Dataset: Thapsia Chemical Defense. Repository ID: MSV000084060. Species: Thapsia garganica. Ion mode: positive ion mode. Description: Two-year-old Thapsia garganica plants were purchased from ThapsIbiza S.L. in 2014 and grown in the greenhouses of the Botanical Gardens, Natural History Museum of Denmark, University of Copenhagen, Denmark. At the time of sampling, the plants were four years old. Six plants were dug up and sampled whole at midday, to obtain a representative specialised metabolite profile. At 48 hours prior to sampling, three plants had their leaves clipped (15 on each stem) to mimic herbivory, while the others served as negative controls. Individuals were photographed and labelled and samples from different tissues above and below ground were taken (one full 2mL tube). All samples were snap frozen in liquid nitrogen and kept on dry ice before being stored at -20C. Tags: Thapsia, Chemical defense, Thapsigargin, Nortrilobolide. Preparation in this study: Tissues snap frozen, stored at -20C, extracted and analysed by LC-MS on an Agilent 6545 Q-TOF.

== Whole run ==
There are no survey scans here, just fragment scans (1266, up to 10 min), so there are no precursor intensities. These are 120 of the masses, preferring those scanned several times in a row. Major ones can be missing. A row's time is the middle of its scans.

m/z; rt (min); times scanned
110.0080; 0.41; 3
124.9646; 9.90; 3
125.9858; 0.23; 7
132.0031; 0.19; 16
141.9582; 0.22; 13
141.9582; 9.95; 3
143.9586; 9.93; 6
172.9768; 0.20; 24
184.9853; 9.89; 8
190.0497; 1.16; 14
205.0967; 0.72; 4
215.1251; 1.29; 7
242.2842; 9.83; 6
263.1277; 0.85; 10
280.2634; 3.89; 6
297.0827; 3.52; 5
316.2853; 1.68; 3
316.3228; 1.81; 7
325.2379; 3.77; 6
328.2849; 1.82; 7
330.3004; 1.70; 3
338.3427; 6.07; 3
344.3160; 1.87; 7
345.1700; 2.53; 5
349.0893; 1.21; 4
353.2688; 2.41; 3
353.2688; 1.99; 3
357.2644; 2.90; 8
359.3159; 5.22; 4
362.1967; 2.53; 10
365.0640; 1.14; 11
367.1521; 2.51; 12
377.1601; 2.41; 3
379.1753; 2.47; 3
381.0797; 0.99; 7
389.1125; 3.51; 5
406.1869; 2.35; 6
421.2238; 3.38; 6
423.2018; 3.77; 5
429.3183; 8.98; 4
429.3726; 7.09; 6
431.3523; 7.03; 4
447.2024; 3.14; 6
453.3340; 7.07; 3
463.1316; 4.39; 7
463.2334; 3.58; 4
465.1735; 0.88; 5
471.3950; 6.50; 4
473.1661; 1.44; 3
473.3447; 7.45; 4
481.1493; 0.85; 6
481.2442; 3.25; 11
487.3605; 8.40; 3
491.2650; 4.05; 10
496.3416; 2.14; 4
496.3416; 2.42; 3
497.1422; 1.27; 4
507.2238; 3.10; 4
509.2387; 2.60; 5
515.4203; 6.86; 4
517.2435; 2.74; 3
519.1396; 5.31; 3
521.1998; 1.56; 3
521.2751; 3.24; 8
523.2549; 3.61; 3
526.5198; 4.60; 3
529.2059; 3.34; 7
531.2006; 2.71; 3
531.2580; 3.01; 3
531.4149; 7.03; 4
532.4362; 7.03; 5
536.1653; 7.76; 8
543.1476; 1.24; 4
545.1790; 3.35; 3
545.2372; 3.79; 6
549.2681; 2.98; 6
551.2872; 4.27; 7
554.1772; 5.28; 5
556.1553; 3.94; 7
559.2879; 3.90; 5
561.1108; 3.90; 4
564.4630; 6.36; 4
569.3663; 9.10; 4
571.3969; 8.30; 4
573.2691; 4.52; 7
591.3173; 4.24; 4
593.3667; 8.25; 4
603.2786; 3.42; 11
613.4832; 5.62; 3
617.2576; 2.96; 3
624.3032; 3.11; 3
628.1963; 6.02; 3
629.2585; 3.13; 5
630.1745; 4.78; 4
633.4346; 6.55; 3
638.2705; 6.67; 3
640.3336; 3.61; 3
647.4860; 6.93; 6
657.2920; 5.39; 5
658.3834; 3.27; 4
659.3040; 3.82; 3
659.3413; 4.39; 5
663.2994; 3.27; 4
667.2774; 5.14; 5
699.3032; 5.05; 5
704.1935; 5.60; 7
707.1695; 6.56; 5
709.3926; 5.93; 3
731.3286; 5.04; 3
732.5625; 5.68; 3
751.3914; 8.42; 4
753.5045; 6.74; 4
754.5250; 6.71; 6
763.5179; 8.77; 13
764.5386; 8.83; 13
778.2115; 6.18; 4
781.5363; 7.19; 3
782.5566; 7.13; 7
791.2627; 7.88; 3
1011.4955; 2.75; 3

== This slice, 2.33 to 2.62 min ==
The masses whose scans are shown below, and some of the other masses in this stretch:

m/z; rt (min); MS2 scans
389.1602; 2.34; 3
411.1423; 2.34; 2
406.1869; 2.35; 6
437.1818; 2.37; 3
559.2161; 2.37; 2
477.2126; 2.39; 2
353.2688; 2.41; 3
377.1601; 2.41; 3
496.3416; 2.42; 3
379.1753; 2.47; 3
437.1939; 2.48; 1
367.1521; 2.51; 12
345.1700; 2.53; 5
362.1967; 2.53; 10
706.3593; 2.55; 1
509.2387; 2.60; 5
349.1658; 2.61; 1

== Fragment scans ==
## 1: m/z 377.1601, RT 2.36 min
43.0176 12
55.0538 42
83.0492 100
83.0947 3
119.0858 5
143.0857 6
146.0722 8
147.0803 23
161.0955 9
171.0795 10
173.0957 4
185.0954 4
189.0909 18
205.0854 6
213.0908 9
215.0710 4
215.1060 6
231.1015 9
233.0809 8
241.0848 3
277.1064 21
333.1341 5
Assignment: The ion is C20H25O7+. Confidence 0.98.
Fragment ions: 43.0176: C2H3O+ | 55.0538: C4H7+ | 83.0492: C5H7O+ | 119.0858: C9H11+ | 143.0857: C11H11+ | 147.0803: C10H11O+ | 161.0955: C11H13O+ | 171.0795: C12H11O+ | 185.0954: C13H13O+ (loss of C7H12O6) | 189.0909: C12H13O2+ (loss of C8H12O5) | 205.0854: C12H13O3+ (loss of C8H12O4) | 213.0908: C14H13O2+ (loss of C6H12O5) | 215.1060: C14H15O2+ (loss of C6H10O5) | 231.1015: C14H15O3+ (loss of C6H10O4) | 233.0809: C13H13O4+ (loss of C7H12O3) | 277.1064: C15H17O5+ (loss of C5H8O2) | 333.1341: C18H21O6+ (loss of C2H4O)

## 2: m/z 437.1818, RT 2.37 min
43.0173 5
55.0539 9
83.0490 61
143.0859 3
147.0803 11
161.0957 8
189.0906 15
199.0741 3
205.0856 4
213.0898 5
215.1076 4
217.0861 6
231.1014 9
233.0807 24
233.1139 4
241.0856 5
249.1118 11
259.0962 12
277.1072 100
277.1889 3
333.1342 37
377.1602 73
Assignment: Neutral losses: C2H4O2 to 377.1602. Low-mass fragments fit 55.0539 C4H7+, 43.0173 C2H3O+. Tentative formulas, best first: C22H29O9+, score 0.48; C23H25N4O5+, score 0.16. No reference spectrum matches.

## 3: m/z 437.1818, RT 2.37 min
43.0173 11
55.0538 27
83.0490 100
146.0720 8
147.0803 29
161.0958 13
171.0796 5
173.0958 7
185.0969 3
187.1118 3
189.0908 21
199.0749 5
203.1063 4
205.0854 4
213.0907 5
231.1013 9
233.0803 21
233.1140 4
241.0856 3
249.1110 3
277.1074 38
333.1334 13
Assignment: Low-mass fragments fit 55.0538 C4H7+, 43.0173 C2H3O+. Tentative formulas, best first: C23H25N4O5+, score 0.46; C22H29O9+, score 0.34. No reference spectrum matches.

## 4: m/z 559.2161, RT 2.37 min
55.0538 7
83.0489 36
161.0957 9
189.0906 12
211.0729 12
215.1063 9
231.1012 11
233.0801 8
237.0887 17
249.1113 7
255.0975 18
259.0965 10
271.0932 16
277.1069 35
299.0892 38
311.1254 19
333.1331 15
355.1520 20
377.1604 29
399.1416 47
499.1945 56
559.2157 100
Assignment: C27H36NaO11+; most likely C27H36O11 as [M+Na]+. No structure assigned. Confidence 1.00. Likely class: Carboxylic acids and derivatives.
Fragment ions: 55.0538: C4H7+ | 83.0489: C5H7O+ | 161.0957: C11H13O+ | 189.0906: C12H13O2+ | 211.0729: C12H12NaO2+ | 215.1063: C14H15O2+ | 231.1012: C14H15O3+ | 233.0801: C13H13O4+ | 249.1113: C14H17O4+ | 255.0975: C14H16NaO3+ | 259.0965: C15H15O4+ | 271.0932: C14H16NaO4+ | 277.1069: C15H17O5+ | 333.1331: C18H21O6+ | 377.1604: C20H25O7+ (loss of C7H11NaO4) | 559.2157: precursor

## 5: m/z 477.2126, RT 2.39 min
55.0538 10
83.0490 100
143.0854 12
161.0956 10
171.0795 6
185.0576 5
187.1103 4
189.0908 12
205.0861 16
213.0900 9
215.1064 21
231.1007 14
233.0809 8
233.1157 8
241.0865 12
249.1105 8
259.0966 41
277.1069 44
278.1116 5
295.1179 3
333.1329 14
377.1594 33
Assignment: C25H33O9+; most likely C25H32O9 as [M+H]+. No structure assigned. Confidence 0.94.
Fragment ions: 55.0538: C4H7+ | 83.0490: C5H7O+ | 143.0854: C11H11+ | 161.0956: C11H13O+ | 171.0795: C12H11O+ | 187.1103: C13H15O+ | 189.0908: C12H13O2+ | 205.0861: C12H13O3+ | 213.0900: C14H13O2+ | 215.1064: C14H15O2+ | 231.1007: C14H15O3+ | 233.0809: C13H13O4+ | 233.1157: C14H17O3+ | 241.0865: C15H13O3+ | 249.1105: C14H17O4+ | 259.0966: C15H15O4+ | 277.1069: C15H17O5+ | 333.1329: C18H21O6+ (loss of C7H12O3) | 377.1594: C20H25O7+ (loss of C5H8O2)

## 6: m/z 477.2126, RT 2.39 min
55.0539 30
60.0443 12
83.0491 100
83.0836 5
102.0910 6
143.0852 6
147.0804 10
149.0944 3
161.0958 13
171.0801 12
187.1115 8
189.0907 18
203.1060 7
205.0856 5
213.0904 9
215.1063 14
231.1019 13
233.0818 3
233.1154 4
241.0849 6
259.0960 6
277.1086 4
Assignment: C25H33O9+; most likely C25H32O9 as [M+H]+. No structure assigned. Confidence 0.92.
Fragment ions: 55.0539: C4H7+ | 83.0491: C5H7O+ | 143.0852: C11H11+ | 147.0804: C10H11O+ | 161.0958: C11H13O+ | 171.0801: C12H11O+ | 187.1115: C13H15O+ | 189.0907: C12H13O2+ | 203.1060: C13H15O2+ | 205.0856: C12H13O3+ | 213.0904: C14H13O2+ | 215.1063: C14H15O2+ | 231.1019: C14H15O3+ | 233.1154: C14H17O3+ | 241.0849: C15H13O3+ | 259.0960: C15H15O4+

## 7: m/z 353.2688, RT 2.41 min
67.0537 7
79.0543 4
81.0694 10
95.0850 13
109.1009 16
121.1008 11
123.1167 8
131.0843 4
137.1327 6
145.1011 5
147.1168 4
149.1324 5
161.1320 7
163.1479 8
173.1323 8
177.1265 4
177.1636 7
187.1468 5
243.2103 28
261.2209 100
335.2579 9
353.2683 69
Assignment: The ion is C21H37O4+. Confidence 1.00. Likely class: Fatty Acyls.
Fragment ions: 67.0537: C5H7+ | 81.0694: C6H9+ | 95.0850: C7H11+ | 109.1009: C8H13+ | 121.1008: C9H13+ | 123.1167: C9H15+ | 131.0843: C10H11+ | 137.1327: C10H17+ | 145.1011: C11H13+ | 147.1168: C11H15+ | 149.1324: C11H17+ | 161.1320: C12H17+ (loss of C9H20O4) | 163.1479: C12H19+ (loss of C9H18O4) | 173.1323: C13H17+ | 177.1636: C13H21+ (loss of C8H16O4) | 187.1468: C14H19+ | 243.2103: C18H27+ | 261.2209: C18H29O+ (loss of C3H8O3) | 335.2579: C21H35O3+ (loss of H2O) | 353.2683: precursor

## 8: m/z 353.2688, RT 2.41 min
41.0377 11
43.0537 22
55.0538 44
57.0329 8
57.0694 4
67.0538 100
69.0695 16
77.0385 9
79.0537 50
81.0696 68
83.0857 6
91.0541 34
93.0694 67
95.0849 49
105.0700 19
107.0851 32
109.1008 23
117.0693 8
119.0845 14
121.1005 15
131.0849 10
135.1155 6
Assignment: The ion is C21H37O4+. Confidence 1.00. Likely class: Fatty Acyls.
Fragment ions: 41.0377: C3H5+ | 43.0537: C3H7+ | 55.0538: C4H7+ | 57.0329: C3H5O+ | 57.0694: C4H9+ | 67.0538: C5H7+ | 69.0695: C5H9+ | 77.0385: C6H5+ | 79.0537: C6H7+ | 81.0696: C6H9+ | 83.0857: C6H11+ | 91.0541: C7H7+ | 93.0694: C7H9+ | 95.0849: C7H11+ | 105.0700: C8H9+ | 107.0851: C8H11+ | 109.1008: C8H13+ | 117.0693: C9H9+ | 119.0845: C9H11+ | 121.1005: C9H13+ | 131.0849: C10H11+ | 135.1155: C10H15+

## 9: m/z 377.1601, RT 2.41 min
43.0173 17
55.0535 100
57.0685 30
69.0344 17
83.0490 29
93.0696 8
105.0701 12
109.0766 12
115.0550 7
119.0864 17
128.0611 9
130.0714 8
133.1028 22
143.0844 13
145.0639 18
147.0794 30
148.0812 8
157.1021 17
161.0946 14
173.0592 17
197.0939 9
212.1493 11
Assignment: C20H25O7+; most likely C20H24O7 as [M+H]+. No structure assigned. Confidence 0.83.
Fragment ions: 43.0173: C2H3O+ | 55.0535: C4H7+ | 57.0685: C4H9+ | 69.0344: C4H5O+ | 83.0490: C5H7O+ | 93.0696: C7H9+ | 105.0701: C8H9+ | 115.0550: C9H7+ | 143.0844: C11H11+ | 145.0639: C10H9O+ | 147.0794: C10H11O+ | 161.0946: C11H13O+ | 173.0592: C11H9O2+
Ranked candidates for C20H24O7 [M+H]+: 19% Eupatundin, C=C1C(=O)OC2C1C(OC(=O)C(C)=CC)CC(=C)C1C(O)C3OC3(C)C21O | 11% C=C1C(O)C2OC(=O)C(=C)C2C(OC(=O)C(C)=CC)CC2(C)OC2C2OC12 | 7% C=C1CC(OC(=O)C(C)=CC)C2C(=C)C(=O)OC2C2OC2(C)C2OC2C1O | 3% C=C1C(=O)OC2C=C(CO)C3OC3C3OC3(C)CC(OC(=O)C(C)=CC)C12 | 60% something else

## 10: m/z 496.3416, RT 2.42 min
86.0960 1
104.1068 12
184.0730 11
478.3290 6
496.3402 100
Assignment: Best ion formula, uncertain: C24H51NO7P+. Confidence 0.87. Likely class: Glycerophospholipids.
Fragment ions: 86.0960: C5H12N+ | 104.1068: C5H14NO+ | 184.0730: C5H15NO4P+ | 478.3290: C24H49NO6P+ (loss of H2O) | 496.3402: precursor

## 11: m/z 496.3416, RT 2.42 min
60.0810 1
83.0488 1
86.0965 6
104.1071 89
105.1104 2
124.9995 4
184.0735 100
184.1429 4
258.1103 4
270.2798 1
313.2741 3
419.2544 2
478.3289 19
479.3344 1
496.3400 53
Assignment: Fragments are those of a lysophosphatidylcholine. Mass fits LPC 16:0, C24H50NO7P, as [M+H]+. Branching and the place of the chain on the backbone are not determined.
Fragment ions: 86.0965: C5H12N+ | 104.1071: C5H14NO+ | 124.9995: C2H6O4P+ | 184.0735: C5H15NO4P+ | 478.3289: C24H49NO6P+ (loss of H2O) | 496.3400: precursor

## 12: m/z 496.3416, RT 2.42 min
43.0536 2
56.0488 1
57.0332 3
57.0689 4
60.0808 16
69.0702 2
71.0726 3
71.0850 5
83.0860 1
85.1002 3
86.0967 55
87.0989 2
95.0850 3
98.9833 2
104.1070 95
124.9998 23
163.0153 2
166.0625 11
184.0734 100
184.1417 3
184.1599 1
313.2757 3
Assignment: LPC 16:0, C24H50NO7P, [M+H]+; lysophosphatidylcholine by its class-specific fragments.
Fragment ions: 60.0808: C3H10N+ | 71.0850: C5H11+ | 86.0967: C5H12N+ | 104.1070: C5H14NO+ | 124.9998: C2H6O4P+ | 166.0625: C5H13NO3P+ | 184.0734: C5H15NO4P+

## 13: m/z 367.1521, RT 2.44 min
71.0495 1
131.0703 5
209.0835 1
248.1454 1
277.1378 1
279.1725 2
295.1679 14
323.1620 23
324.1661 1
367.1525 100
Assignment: Best ion formula, uncertain: C20H24NaO5+. Confidence 0.53.
Fragment ions: 131.0703: C6H11O3+ | 323.1620: C19H24NaO3+ (loss of CO2) | 367.1525: precursor

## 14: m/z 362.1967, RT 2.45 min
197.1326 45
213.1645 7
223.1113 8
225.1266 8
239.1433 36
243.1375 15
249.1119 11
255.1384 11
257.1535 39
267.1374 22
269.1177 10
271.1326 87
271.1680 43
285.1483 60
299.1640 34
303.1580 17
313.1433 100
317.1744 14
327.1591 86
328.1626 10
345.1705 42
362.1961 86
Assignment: Probably not a sample metabolite as such: calcium adduct ion, CaC16H34O6+. Confidence 0.81.

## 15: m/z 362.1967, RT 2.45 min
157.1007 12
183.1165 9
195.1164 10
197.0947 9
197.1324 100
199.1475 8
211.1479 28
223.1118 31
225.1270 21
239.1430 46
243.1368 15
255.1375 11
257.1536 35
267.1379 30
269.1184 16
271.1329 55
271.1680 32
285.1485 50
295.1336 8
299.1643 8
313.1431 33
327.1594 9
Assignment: Probably not a sample metabolite as such: calcium adduct ion, CaC16H34O6+. Confidence 0.77.

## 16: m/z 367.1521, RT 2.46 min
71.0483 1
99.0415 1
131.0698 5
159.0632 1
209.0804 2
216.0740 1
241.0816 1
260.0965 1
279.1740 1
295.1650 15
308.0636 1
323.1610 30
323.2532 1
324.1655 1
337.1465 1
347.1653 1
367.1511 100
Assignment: Best ion formula, uncertain: C20H24NaO5+. This scan alone may not settle the call. Confidence 0.72.
Fragment ions: 131.0698: C6H11O3+ | 159.0632: C5H12NaO4+ | 209.0804: C11H13O4+ (loss of C9H11NaO) | 295.1650: C18H24NaO2+ (loss of C2O3) | 323.1610: C19H24NaO3+ (loss of CO2) | 367.1511: precursor

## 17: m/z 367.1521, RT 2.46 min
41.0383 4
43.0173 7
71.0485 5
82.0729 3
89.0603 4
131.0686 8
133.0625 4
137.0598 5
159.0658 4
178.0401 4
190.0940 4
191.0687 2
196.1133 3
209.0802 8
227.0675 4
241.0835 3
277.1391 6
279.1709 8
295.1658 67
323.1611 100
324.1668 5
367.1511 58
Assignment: Best ion formula, uncertain: C20H24NaO5+. This scan alone may not settle the call. Confidence 0.80.
Fragment ions: 43.0173: C2H3O+ | 71.0485: C4H7O+ | 137.0598: C8H9O2+ | 209.0802: C11H13O4+ (loss of C9H11NaO) | 227.0675: C12H12NaO3+ (loss of C8H12O2) | 279.1709: C18H24NaO+ (loss of C2O4) | 295.1658: C18H24NaO2+ (loss of C2O3) | 323.1611: C19H24NaO3+ (loss of CO2) | 367.1511: precursor

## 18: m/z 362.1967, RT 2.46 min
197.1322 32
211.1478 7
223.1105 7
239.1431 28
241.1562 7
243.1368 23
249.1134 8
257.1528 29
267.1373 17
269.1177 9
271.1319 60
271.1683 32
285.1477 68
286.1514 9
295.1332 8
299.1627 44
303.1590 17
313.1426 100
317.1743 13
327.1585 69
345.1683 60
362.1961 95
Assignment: Probably not a sample metabolite as such: calcium adduct ion, CaC16H34O6+. Confidence 0.81.

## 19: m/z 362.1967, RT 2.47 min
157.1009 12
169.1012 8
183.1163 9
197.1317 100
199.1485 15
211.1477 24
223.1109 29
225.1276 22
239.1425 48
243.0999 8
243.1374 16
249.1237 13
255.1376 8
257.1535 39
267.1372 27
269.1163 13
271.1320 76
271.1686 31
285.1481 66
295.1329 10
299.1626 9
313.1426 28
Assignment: Probably not a sample metabolite as such: calcium adduct ion, CaC16H34O6+. Confidence 0.77.

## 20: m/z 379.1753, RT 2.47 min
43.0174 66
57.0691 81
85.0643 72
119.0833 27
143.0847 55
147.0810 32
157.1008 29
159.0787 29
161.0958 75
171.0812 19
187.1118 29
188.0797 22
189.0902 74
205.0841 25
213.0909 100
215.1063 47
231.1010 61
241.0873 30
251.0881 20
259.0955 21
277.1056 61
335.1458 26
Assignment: C20H27O7+; most likely C20H26O7 as [M+H]+. No structure assigned. Confidence 0.93.
Fragment ions: 43.0174: C2H3O+ | 57.0691: C4H9+ | 85.0643: C5H9O+ | 143.0847: C11H11+ | 147.0810: C10H11O+ | 157.1008: C12H13+ | 161.0958: C11H13O+ | 171.0812: C12H11O+ | 187.1118: C13H15O+ (loss of C7H12O6) | 189.0902: C12H13O2+ (loss of C8H14O5) | 205.0841: C12H13O3+ (loss of C8H14O4) | 213.0909: C14H13O2+ (loss of C6H14O5) | 215.1063: C14H15O2+ (loss of C6H12O5) | 231.1010: C14H15O3+ (loss of C6H12O4) | 259.0955: C15H15O4+ (loss of C5H12O3) | 277.1056: C15H17O5+ (loss of C5H10O2) | 335.1458: C18H23O6+ (loss of C2H4O)

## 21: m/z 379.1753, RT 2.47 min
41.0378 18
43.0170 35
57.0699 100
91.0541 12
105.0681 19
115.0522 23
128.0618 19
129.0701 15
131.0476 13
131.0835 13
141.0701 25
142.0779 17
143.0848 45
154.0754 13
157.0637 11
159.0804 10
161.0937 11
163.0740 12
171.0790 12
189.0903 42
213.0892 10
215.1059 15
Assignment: [M+H]+ of C20H26O7, probably C=C1C(=O)OC2C=C(CO)CCC=C(C=O)C(O)C(OC(=O)C(C)CC)C12. Confidence 0.76.
Fragment ions: 41.0378: C3H5+ | 43.0170: C2H3O+ | 57.0699: C4H9+ (piece *C(C)CC) | 91.0541: C7H7+ | 128.0618: C10H8+• | 129.0701: C10H9+ | 131.0476: C9H7O+ | 141.0701: C11H9+ | 142.0779: C11H10+• | 143.0848: C11H11+ | 157.0637: C11H9O+ | 159.0804: C11H11O+ | 163.0740: C10H11O2+ | 171.0790: C12H11O+ | 189.0903: C12H13O2+ (loss of C8H14O5) | 213.0892: C14H13O2+ (loss of C6H14O5) | 215.1059: C14H15O2+ (loss of C6H12O5)
Ranked candidates for C20H26O7 [M+H]+: 76% C=C1C(=O)OC2C=C(CO)CCC=C(C=O)C(O)C(OC(=O)C(C)CC)C12 | 4% C=C1C(=O)OC2C1CC(=O)C(C)C(O)(C(=O)C=CC)C2OC(=O)C(C)CC | 20% something else

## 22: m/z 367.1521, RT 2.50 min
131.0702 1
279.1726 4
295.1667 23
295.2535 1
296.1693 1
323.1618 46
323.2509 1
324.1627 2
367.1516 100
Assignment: Best ion formula, uncertain: C20H24NaO5+. Confidence 0.53.
Fragment ions: 323.1618: C19H24NaO3+ (loss of CO2) | 367.1516: precursor

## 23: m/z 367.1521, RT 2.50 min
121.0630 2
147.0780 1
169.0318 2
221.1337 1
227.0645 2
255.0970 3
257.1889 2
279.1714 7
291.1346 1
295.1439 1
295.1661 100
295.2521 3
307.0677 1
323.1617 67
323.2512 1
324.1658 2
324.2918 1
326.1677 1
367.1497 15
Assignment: Best ion formula, uncertain: C20H24NaO5+. Confidence 0.53.
Fragment ions: 295.1661: C18H24NaO2+ (loss of C2O3) | 323.1617: C19H24NaO3+ (loss of CO2) | 367.1497: precursor

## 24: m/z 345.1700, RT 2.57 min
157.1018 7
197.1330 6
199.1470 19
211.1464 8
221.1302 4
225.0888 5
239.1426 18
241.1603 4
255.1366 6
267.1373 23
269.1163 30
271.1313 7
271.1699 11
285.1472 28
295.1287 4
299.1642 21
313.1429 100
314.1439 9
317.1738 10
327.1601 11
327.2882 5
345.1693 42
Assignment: Best ion formula, uncertain: C20H25O5+. Confidence 0.80.
Fragment ions: 157.1018: C12H13+ (loss of C8H12O5) | 197.1330: C15H17+ (loss of C5H8O5) | 199.1470: C15H19+ (loss of C5H6O5) | 211.1464: C16H19+ (loss of C4H6O5) | 225.0888: C15H13O2+ (loss of C5H12O3) | 239.1426: C17H19O+ (loss of C3H6O4) | 255.1366: C17H19O2+ (loss of C3H6O3) | 267.1373: C18H19O2+ (loss of C2H6O3) | 269.1163: C17H17O3+ (loss of C3H8O2) | 271.1313: C17H19O3+ (loss of C3H6O2) | 271.1699: C18H23O2+ (loss of C2H2O3) | 285.1472: C18H21O3+ (loss of C2H4O2) | 299.1642: C19H23O3+ (loss of CH2O2) | 313.1429: C19H21O4+ (loss of CH4O) | 317.1738: C19H25O4+ (loss of CO) | 327.1601: C20H23O4+ (loss of H2O) | 345.1693: precursor

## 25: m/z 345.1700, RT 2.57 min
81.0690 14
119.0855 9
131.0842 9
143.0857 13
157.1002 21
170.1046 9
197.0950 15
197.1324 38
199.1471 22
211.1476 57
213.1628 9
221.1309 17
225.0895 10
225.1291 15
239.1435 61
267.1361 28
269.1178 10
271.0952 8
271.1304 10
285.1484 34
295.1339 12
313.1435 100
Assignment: C20H25O5+; most likely C20H24O5 as [M+H]+. No structure assigned. Confidence 0.91.
Fragment ions: 81.0690: C6H9+ | 119.0855: C9H11+ | 131.0842: C10H11+ | 143.0857: C11H11+ | 157.1002: C12H13+ (loss of C8H12O5) | 197.0950: C14H13O+ (loss of C6H12O4) | 197.1324: C15H17+ (loss of C5H8O5) | 199.1471: C15H19+ (loss of C5H6O5) | 211.1476: C16H19+ (loss of C4H6O5) | 213.1628: C16H21+ (loss of C4H4O5) | 221.1309: C17H17+ (loss of C3H8O5) | 225.0895: C15H13O2+ (loss of C5H12O3) | 239.1435: C17H19O+ (loss of C3H6O4) | 267.1361: C18H19O2+ (loss of C2H6O3) | 269.1178: C17H17O3+ (loss of C3H8O2) | 271.0952: C16H15O4+ (loss of C4H10O) | 271.1304: C17H19O3+ (loss of C3H6O2) | 285.1484: C18H21O3+ (loss of C2H4O2) | 295.1339: C19H19O3+ | 313.1435: C19H21O4+ (loss of CH4O)

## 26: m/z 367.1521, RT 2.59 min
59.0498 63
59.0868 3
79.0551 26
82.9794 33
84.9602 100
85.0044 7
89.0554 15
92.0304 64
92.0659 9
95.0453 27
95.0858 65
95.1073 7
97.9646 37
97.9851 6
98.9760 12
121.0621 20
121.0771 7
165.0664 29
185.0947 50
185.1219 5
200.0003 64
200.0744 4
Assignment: Appears at about the same time as scan 25, and the two masses fit one molecule, C20H24O5, as [M+H]+ there and [M+Na]+ here. The ion is then C20H24NaO5+.

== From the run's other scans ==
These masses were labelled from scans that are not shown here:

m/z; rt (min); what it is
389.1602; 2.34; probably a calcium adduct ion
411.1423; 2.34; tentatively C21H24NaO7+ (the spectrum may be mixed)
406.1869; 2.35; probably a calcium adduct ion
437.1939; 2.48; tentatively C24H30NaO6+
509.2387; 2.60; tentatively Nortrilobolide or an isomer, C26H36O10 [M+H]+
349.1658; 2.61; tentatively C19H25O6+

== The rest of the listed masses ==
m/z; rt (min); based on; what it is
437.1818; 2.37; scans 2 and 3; unlabelled
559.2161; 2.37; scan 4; probably C27H36O11 [M+Na]+
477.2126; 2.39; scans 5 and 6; probably C25H32O9 [M+H]+
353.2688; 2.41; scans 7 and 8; C21H37O4+
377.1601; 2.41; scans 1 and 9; probably C20H24O7 [M+H]+
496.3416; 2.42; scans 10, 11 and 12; LPC 16:0, C24H50NO7P [M+H]+
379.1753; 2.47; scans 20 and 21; likely C=C1C(=O)OC2C=C(CO)CCC=C(C=O)C(O)C(OC(=O)C(C)CC)C12, C20H26O7 [M+H]+
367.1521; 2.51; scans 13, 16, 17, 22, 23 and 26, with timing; probably [M+Na]+ of the molecule that gives 345.1700 (C20H24O5)
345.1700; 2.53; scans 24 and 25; probably C20H24O5 [M+H]+
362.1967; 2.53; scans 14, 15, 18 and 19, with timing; probably [M+NH4]+ of the molecule that gives 345.1700 (C20H24O5)
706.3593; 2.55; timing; probably [2M+NH4]+ of the molecule that gives 345.1700 (C20H24O5)

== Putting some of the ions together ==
- At 2.53 min, 4 masses probably come from one molecule, C20H24O5: 345.1700 [M+H]+, 367.1521 [M+Na]+, 362.1967 [M+NH4]+ and 706.3593 [2M+NH4]+.